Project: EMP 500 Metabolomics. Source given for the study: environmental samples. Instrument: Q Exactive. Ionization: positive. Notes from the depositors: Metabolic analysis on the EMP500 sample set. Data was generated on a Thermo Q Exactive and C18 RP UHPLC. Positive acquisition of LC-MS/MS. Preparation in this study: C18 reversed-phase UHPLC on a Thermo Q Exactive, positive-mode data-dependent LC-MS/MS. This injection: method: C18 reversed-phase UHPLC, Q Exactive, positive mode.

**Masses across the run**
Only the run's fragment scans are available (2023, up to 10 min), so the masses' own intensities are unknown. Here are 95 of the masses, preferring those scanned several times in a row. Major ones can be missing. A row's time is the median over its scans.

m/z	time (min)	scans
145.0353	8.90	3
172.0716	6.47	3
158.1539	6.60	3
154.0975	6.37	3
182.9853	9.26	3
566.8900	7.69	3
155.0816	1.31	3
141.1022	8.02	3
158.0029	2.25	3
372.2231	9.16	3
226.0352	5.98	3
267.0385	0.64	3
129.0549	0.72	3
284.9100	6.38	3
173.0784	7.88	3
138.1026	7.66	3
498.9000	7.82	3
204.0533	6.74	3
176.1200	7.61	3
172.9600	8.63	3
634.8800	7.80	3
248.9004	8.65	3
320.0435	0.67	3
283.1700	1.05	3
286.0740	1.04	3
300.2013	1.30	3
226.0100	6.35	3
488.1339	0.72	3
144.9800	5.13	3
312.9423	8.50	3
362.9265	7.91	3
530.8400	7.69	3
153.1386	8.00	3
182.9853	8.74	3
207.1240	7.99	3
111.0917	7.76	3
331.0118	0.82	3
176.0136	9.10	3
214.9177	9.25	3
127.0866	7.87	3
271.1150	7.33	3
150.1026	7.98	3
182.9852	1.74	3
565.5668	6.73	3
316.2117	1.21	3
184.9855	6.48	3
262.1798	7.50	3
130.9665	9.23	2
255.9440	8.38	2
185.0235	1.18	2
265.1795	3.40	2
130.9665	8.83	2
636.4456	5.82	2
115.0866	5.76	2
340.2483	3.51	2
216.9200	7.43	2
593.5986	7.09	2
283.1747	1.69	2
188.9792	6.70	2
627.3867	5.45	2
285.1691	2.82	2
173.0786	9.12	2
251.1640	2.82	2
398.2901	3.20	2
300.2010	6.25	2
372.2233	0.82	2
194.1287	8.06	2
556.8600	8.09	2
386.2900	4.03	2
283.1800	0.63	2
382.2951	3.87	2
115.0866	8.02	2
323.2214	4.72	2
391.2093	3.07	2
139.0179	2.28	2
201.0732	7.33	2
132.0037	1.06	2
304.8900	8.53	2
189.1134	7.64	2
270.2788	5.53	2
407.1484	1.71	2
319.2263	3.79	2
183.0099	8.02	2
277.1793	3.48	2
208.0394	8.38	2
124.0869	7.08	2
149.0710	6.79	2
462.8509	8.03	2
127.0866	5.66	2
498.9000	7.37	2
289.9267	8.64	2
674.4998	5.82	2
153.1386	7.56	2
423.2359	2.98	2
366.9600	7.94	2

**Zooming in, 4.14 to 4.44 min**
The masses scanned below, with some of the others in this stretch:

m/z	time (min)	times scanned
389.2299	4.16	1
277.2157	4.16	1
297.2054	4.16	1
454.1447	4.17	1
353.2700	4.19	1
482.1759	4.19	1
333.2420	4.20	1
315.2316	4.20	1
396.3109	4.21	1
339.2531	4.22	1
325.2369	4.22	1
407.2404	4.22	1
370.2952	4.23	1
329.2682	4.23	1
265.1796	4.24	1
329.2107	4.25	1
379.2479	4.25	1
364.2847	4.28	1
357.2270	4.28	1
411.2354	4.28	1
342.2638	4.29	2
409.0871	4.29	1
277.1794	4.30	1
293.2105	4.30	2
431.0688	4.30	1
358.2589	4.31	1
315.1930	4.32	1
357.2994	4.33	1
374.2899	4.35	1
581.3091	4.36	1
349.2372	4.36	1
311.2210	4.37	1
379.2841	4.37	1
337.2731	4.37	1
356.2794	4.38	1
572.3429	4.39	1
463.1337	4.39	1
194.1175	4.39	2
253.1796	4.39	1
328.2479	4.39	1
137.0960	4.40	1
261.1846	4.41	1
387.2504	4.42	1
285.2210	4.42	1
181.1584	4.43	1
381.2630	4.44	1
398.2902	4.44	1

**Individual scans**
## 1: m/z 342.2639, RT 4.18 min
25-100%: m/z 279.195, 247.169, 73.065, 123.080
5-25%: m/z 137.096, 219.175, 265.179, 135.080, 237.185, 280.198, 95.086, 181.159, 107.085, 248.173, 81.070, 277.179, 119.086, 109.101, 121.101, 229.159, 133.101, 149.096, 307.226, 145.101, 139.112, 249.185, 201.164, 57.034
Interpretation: Ion C19H36NO4+, likely [M+NH4]+ of C19H32O4; structure open.
Peaks: 307.226: C19H31O3+ (H2O + NH3 lost); 279.195: C17H27O3+; 265.179: C16H25O3+; 249.185: C16H25O2+; 247.169: C16H23O2+; 237.185: C15H25O2+; 229.159: C16H21O+; 181.159: C12H21O+; 149.096: C10H13O+; 145.101: C11H13+; 139.112: C9H15O+; 137.096: C9H13O+; 135.080: C9H11O+; 133.101: C10H13+; 123.080: C8H11O+; 121.101: C9H13+; 119.086: C9H11+; 109.101: C8H13+; 107.085: C8H11+; 95.086: C7H11+; 81.070: C6H9+; 73.065: C4H9O+; 57.034: C3H5O+

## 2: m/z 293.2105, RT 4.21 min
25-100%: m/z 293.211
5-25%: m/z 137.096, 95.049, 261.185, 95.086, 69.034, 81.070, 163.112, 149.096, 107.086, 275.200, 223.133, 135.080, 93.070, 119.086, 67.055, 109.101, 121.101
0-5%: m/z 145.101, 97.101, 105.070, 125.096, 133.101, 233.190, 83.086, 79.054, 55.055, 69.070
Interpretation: Composition C18H29O3+; not identified further.
Peaks: 293.211: precursor; 275.200: C18H27O2+ (H2O lost); 261.185: C17H25O2+ (CH4O lost); 233.190: C16H25O+ (C2H4O2 lost); 223.133: C13H19O3+ (C5H10 lost); 163.112: C11H15O+; 149.096: C10H13O+; 145.101: C11H13+; 137.096: C9H13O+; 135.080: C9H11O+; 133.101: C10H13+; 125.096: C8H13O+; 121.101: C9H13+; 119.086: C9H11+; 109.101: C8H13+; 107.086: C8H11+; 105.070: C8H9+; 97.101: C7H13+; 95.086: C7H11+; 95.049: C6H7O+; 93.070: C7H9+; 83.086: C6H11+; 81.070: C6H9+; 79.054: C6H7+; 69.070: C5H9+; 69.034: C4H5O+; 67.055: C5H7+; 55.055: C4H7+

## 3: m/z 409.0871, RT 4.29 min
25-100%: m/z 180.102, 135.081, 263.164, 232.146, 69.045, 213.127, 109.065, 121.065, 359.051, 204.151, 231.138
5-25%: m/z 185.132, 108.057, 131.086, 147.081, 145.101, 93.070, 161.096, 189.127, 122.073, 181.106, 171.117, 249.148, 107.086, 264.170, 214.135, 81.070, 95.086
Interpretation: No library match. No confident formula. By mass alone: 171.117 C13H15+, 145.101 C11H13+, 131.086 C10H11+, 107.086 C8H11+, 95.086 C7H11+, 93.070 C7H9+, 81.070 C6H9+, 69.045 C3H5N2+.

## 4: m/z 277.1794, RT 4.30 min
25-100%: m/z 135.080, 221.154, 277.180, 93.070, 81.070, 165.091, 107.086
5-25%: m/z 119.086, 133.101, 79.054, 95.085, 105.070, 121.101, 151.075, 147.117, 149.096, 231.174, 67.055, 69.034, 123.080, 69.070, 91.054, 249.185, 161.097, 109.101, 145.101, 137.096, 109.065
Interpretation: Composition C17H25O3+; not identified further.
Peaks: 277.180: precursor; 249.185: C16H25O2+ (CO lost); 231.174: C16H23O+ (CH2O2 lost); 221.154: C14H21O2+ (C3H4O lost); 165.091: C10H13O2+; 161.097: C11H13O+; 151.075: C9H11O2+; 149.096: C10H13O+; 147.117: C11H15+; 145.101: C11H13+; 137.096: C9H13O+; 135.080: C9H11O+; 133.101: C10H13+; 123.080: C8H11O+; 121.101: C9H13+; 119.086: C9H11+; 109.101: C8H13+; 109.065: C7H9O+; 107.086: C8H11+; 105.070: C8H9+; 95.085: C7H11+; 93.070: C7H9+; 91.054: C7H7+; 81.070: C6H9+; 79.054: C6H7+; 69.070: C5H9+; 69.034: C4H5O+; 67.055: C5H7+

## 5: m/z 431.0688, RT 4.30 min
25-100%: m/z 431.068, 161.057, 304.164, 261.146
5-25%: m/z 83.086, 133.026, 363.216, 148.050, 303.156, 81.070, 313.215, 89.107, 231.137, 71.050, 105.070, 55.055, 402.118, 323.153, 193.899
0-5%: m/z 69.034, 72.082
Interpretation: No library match. No confident formula. By mass alone: 105.070 C8H9+, 89.107 C4H13N2+, 83.086 C6H11+, 81.070 C6H9+, 72.082 C4H10N+, 71.050 C4H7O+, 69.034 C4H5O+, 55.055 C4H7+.

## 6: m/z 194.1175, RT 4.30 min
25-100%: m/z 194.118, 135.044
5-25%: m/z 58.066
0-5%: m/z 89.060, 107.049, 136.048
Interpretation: Ion C11H16NO2+, likely [M]+ of C11H16NO2; structure open.
Peaks: 194.118: precursor; 135.044: C8H7O2+ (C3H9N lost); 107.049: C7H7O+ (C4H9NO lost); 58.066: C3H8N+
Structure candidates for C11H16NO2 [M]+, most likely first: (4-carboxyphenyl)methyl-trimethylazanium, C[N+](C)(C)Cc1ccc(C(=O)O)cc1 (0.57); (3-carboxyphenyl)methyl-trimethylazanium, C[N+](C)(C)Cc1cccc(C(=O)O)c1 (0.06); none of these (0.37)

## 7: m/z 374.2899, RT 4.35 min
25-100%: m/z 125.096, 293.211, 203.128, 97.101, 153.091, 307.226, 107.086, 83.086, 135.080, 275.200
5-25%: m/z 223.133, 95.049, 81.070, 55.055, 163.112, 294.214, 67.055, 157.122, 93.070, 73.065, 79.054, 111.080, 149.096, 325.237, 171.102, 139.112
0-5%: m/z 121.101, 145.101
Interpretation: Ion C20H40NO5+, likely [M+NH4]+ of C20H36O5; structure open.
Peaks: 325.237: C19H33O4+; 307.226: C19H31O3+; 293.211: C18H29O3+; 275.200: C18H27O2+; 203.128: C10H19O4+; 171.102: C9H15O3+; 163.112: C11H15O+; 157.122: C9H17O2+; 153.091: C9H13O2+; 149.096: C10H13O+; 145.101: C11H13+; 139.112: C9H15O+; 135.080: C9H11O+; 125.096: C8H13O+; 121.101: C9H13+; 111.080: C7H11O+; 107.086: C8H11+; 97.101: C7H13+; 95.049: C6H7O+; 93.070: C7H9+; 83.086: C6H11+; 81.070: C6H9+; 79.054: C6H7+; 73.065: C4H9O+; 67.055: C5H7+; 55.055: C4H7+

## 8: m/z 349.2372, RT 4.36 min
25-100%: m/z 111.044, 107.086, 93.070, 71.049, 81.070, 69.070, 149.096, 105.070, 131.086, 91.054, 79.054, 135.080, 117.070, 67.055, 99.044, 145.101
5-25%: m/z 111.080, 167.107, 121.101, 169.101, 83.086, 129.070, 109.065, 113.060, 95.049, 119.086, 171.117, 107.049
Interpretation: Ion C21H33O4+, likely [M+H]+ of C21H32O4; structure open.
Peaks: 171.117: C13H15+; 169.101: C13H13+; 167.107: C10H15O2+; 149.096: C10H13O+; 145.101: C11H13+; 135.080: C9H11O+; 131.086: C10H11+; 129.070: C10H9+; 121.101: C9H13+; 119.086: C9H11+; 117.070: C9H9+; 113.060: C6H9O2+; 111.080: C7H11O+; 111.044: C6H7O2+; 109.065: C7H9O+; 107.086: C8H11+; 107.049: C7H7O+; 105.070: C8H9+; 99.044: C5H7O2+; 95.049: C6H7O+; 93.070: C7H9+; 91.054: C7H7+; 83.086: C6H11+; 81.070: C6H9+; 79.054: C6H7+; 71.049: C4H7O+; 69.070: C5H9+; 67.055: C5H7+

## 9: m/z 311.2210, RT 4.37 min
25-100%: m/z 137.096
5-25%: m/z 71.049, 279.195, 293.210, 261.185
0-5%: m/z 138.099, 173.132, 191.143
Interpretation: Tentative composition C18H31O4+.
Peaks: 293.210: C18H29O3+ (H2O lost); 279.195: C17H27O3+ (CH4O lost); 261.185: C17H25O2+; 137.096: C9H13O+; 71.049: C4H7O+

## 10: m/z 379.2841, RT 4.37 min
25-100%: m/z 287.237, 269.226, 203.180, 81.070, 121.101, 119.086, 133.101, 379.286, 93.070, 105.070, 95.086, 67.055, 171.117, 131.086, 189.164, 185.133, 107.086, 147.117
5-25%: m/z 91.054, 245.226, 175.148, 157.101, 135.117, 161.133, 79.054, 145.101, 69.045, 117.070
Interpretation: Composition C23H39O4+; not identified further. Likely class: Glycerolipids.
Peaks: 379.286: precursor; 287.237: C20H31O+ (C3H8O3 lost); 269.226: C20H29+; 245.226: C18H29+; 203.180: C15H23+; 189.164: C14H21+; 185.133: C14H17+; 175.148: C13H19+; 171.117: C13H15+; 161.133: C12H17+; 157.101: C12H13+; 147.117: C11H15+; 145.101: C11H13+; 135.117: C10H15+; 133.101: C10H13+; 131.086: C10H11+; 121.101: C9H13+; 119.086: C9H11+; 117.070: C9H9+; 107.086: C8H11+; 105.070: C8H9+; 95.086: C7H11+; 93.070: C7H9+; 91.054: C7H7+; 81.070: C6H9+; 79.054: C6H7+; 67.055: C5H7+

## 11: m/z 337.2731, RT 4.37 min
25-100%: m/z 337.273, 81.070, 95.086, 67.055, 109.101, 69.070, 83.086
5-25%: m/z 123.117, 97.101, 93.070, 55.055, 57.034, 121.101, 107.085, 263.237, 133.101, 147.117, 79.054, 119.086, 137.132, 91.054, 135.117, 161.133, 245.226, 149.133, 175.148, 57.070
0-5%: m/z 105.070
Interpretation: Tentative composition C21H37O3+.
Peaks: 337.273: precursor; 263.237: C18H31O+ (C3H6O2 lost); 245.226: C18H29+ (C3H8O3 lost); 175.148: C13H19+; 161.133: C12H17+; 149.133: C11H17+; 147.117: C11H15+; 137.132: C10H17+; 135.117: C10H15+; 133.101: C10H13+; 123.117: C9H15+; 121.101: C9H13+; 119.086: C9H11+; 109.101: C8H13+; 107.085: C8H11+; 105.070: C8H9+; 97.101: C7H13+; 95.086: C7H11+; 93.070: C7H9+; 91.054: C7H7+; 83.086: C6H11+; 81.070: C6H9+; 79.054: C6H7+; 69.070: C5H9+; 67.055: C5H7+; 57.070: C4H9+; 57.034: C3H5O+; 55.055: C4H7+

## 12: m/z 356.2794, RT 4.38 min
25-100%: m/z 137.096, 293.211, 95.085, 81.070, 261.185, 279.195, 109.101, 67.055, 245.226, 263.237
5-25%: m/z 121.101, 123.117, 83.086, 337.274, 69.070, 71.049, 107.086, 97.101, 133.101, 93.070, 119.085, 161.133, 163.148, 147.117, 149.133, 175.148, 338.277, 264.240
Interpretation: Ion C20H38NO4+, likely [M+NH4]+ of C20H34O4; structure open.
Peaks: 293.211: C18H29O3+; 279.195: C17H27O3+; 263.237: C18H31O+ (C2H7NO3 lost); 261.185: C17H25O2+; 245.226: C18H29+; 175.148: C13H19+; 163.148: C12H19+; 161.133: C12H17+; 149.133: C11H17+; 147.117: C11H15+; 137.096: C9H13O+; 133.101: C10H13+; 123.117: C9H15+; 121.101: C9H13+; 119.085: C9H11+; 109.101: C8H13+; 107.086: C8H11+; 97.101: C7H13+; 95.085: C7H11+; 93.070: C7H9+; 83.086: C6H11+; 81.070: C6H9+; 71.049: C4H7O+; 69.070: C5H9+; 67.055: C5H7+

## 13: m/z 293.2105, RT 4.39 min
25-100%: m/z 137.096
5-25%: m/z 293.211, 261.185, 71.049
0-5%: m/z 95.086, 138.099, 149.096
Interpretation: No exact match. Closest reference: 5'-Carboxy-alpha-chromanol, Cc1c(C)c2c(c(C)c1O)CCC(C)(CCCC(C)C(=O)O)O2 ([M+H]+ 321.2060), shifted by -27.9949 (-CO). Likely C18H28O3, observed as [M+H]+. Treat the relationship as a lead only.
Peaks: 293.211: precursor; 149.096: C10H13O+; 137.096: C9H13O+; 95.086: C7H11+

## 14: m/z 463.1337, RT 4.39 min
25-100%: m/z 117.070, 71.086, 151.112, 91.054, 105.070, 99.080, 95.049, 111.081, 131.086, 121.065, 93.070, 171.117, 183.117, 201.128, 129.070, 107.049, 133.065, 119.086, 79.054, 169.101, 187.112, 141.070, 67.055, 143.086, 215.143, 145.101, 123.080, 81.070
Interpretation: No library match. No confident formula. By mass alone: 171.117 C13H15+, 169.101 C13H13+, 145.101 C11H13+, 143.086 C11H11+, 141.070 C11H9+, 131.086 C10H11+, 129.070 C10H9+, 119.086 C9H11+, 117.070 C9H9+, 105.070 C8H9+, 93.070 C7H9+, 91.054 C7H7+, 81.070 C6H9+, 79.054 C6H7+, 71.086 C5H11+, 67.055 C5H7+.

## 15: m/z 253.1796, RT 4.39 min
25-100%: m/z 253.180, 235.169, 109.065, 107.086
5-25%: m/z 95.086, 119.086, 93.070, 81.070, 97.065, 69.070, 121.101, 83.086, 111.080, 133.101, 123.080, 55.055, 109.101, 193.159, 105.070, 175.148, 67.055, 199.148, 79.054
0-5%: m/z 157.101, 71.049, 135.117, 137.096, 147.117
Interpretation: Composition C15H25O3+; not identified further.
Peaks: 253.180: precursor; 235.169: C15H23O2+ (H2O lost); 199.148: C15H19+ (3 H2O lost); 193.159: C13H21O+ (C2H4O2 lost); 175.148: C13H19+ (C2H6O3 lost); 157.101: C12H13+; 147.117: C11H15+; 137.096: C9H13O+; 135.117: C10H15+; 133.101: C10H13+; 123.080: C8H11O+; 121.101: C9H13+; 119.086: C9H11+; 111.080: C7H11O+; 109.101: C8H13+; 109.065: C7H9O+; 107.086: C8H11+; 105.070: C8H9+; 97.065: C6H9O+; 95.086: C7H11+; 93.070: C7H9+; 83.086: C6H11+; 81.070: C6H9+; 79.054: C6H7+; 71.049: C4H7O+; 69.070: C5H9+; 67.055: C5H7+; 55.055: C4H7+

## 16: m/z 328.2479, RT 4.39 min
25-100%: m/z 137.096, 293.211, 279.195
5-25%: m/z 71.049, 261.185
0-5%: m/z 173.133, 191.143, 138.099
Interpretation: Ion C18H34NO4+, likely [M+NH4]+ of C18H30O4; structure open.
Peaks: 293.211: C18H29O3+ (H2O + NH3 lost); 279.195: C17H27O3+; 261.185: C17H25O2+; 137.096: C9H13O+; 71.049: C4H7O+

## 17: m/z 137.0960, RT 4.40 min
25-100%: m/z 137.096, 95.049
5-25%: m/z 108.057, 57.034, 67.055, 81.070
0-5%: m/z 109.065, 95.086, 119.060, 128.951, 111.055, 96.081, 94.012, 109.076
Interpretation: Composition C9H13O+; not identified further.
Peaks: 137.096: precursor; 109.065: C7H9O+ (C2H4 lost); 108.057: C7H8O+•; 95.086: C7H11+ (C2H2O lost); 95.049: C6H7O+ (C3H6 lost); 81.070: C6H9+ (C3H4O lost); 67.055: C5H7+ (C4H6O lost); 57.034: C3H5O+ (C6H8 lost)

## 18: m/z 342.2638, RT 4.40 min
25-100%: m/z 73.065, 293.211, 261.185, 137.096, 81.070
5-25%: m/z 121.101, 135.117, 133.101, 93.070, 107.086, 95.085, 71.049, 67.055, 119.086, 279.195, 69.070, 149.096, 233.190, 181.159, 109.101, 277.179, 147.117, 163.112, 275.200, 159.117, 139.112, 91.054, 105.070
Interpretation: Composition C19H36NO4+; not identified further.
Peaks: 293.211: C18H29O3+; 279.195: C17H27O3+; 275.200: C18H27O2+; 261.185: C17H25O2+; 233.190: C16H25O+; 181.159: C12H21O+; 163.112: C11H15O+; 159.117: C12H15+; 149.096: C10H13O+; 147.117: C11H15+; 139.112: C9H15O+; 137.096: C9H13O+; 135.117: C10H15+; 133.101: C10H13+; 121.101: C9H13+; 119.086: C9H11+; 109.101: C8H13+; 107.086: C8H11+; 105.070: C8H9+; 95.085: C7H11+; 93.070: C7H9+; 91.054: C7H7+; 81.070: C6H9+; 73.065: C4H9O+; 71.049: C4H7O+; 69.070: C5H9+; 67.055: C5H7+

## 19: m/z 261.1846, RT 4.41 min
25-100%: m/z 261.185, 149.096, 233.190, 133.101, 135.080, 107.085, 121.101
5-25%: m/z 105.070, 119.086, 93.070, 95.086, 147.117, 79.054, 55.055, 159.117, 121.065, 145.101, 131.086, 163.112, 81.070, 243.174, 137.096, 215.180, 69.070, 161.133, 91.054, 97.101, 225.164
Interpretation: Composition C17H25O2+; not identified further.
Peaks: 261.185: precursor; 243.174: C17H23O+ (H2O lost); 233.190: C16H25O+ (CO lost); 225.164: C17H21+ (2 H2O lost); 215.180: C16H23+ (CH2O2 lost); 163.112: C11H15O+ (C6H10O lost); 161.133: C12H17+; 159.117: C12H15+; 149.096: C10H13O+; 147.117: C11H15+; 145.101: C11H13+; 137.096: C9H13O+; 135.080: C9H11O+; 133.101: C10H13+; 131.086: C10H11+; 121.101: C9H13+; 121.065: C8H9O+; 119.086: C9H11+; 107.085: C8H11+; 105.070: C8H9+; 97.101: C7H13+; 95.086: C7H11+; 93.070: C7H9+; 91.054: C7H7+; 81.070: C6H9+; 79.054: C6H7+; 69.070: C5H9+; 55.055: C4H7+

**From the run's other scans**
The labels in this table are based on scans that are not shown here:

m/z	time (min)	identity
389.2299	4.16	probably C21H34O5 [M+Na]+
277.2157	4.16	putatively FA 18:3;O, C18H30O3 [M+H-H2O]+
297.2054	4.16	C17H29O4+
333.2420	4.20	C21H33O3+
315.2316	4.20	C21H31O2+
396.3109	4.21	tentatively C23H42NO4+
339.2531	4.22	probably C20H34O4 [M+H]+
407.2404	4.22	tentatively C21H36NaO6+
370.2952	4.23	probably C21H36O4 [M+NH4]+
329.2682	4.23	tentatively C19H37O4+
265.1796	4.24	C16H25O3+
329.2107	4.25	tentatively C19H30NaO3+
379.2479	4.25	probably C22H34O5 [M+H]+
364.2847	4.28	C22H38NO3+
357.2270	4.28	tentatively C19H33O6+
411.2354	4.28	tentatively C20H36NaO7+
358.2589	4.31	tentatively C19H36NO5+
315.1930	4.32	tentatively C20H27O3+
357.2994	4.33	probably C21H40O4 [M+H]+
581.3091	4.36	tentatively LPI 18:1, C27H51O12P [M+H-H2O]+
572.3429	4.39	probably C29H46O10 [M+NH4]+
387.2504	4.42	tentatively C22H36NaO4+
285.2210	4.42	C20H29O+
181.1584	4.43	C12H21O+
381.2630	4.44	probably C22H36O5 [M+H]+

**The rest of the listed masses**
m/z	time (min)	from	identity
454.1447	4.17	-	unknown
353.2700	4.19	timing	probably [M+H]+ of the molecule that gives 370.2952 (C21H36O4)
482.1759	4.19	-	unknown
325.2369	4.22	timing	probably [M+H]+ of the molecule that gives 342.2638 (C19H32O4)
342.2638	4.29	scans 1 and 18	probably C19H32O4 [M+NH4]+
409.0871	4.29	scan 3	unknown
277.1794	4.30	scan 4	C17H25O3+
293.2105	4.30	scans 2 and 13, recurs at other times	probably C18H28O3 [M+H]+ (perhaps background, or a peak's tail)
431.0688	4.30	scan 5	unknown
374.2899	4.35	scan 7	probably C20H36O5 [M+NH4]+
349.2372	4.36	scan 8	probably C21H32O4 [M+H]+
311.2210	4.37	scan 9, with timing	probably [M+H]+ of the molecule that gives 328.2479 (C18H30O4)
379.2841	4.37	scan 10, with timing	C23H39O4+, though it may just be [M+Na]+ of the molecule that gives 357.2994 (C21H40O4)
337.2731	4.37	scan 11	tentatively C21H37O3+
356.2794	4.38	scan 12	probably C20H34O4 [M+NH4]+
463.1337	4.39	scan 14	unknown
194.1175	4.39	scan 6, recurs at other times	probably C11H16NO2 [M]+ (perhaps background, or a peak's tail)
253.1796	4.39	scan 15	C15H25O3+
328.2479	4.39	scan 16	probably C18H30O4 [M+NH4]+
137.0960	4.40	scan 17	C9H13O+
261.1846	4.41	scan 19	C17H25O2+
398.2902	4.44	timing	probably [M+NH4]+ of the molecule that gives 381.2630 (C22H36O5)

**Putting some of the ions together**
- At 4.23 min, 2 masses probably come from one molecule, C21H36O4: 370.2952 [M+NH4]+ and 353.2700 [M+H]+.
- At 4.29 min, 2 masses probably come from one molecule, C19H32O4: 342.2638 [M+NH4]+ and 325.2369 [M+H]+.
- At 4.39 min, 2 masses probably come from one molecule, C18H30O4: 328.2479 [M+NH4]+ and 311.2210 [M+H]+.
- At 4.44 min, 2 masses probably come from one molecule, C22H36O5: 381.2630 [M+H]+ and 398.2902 [M+NH4]+.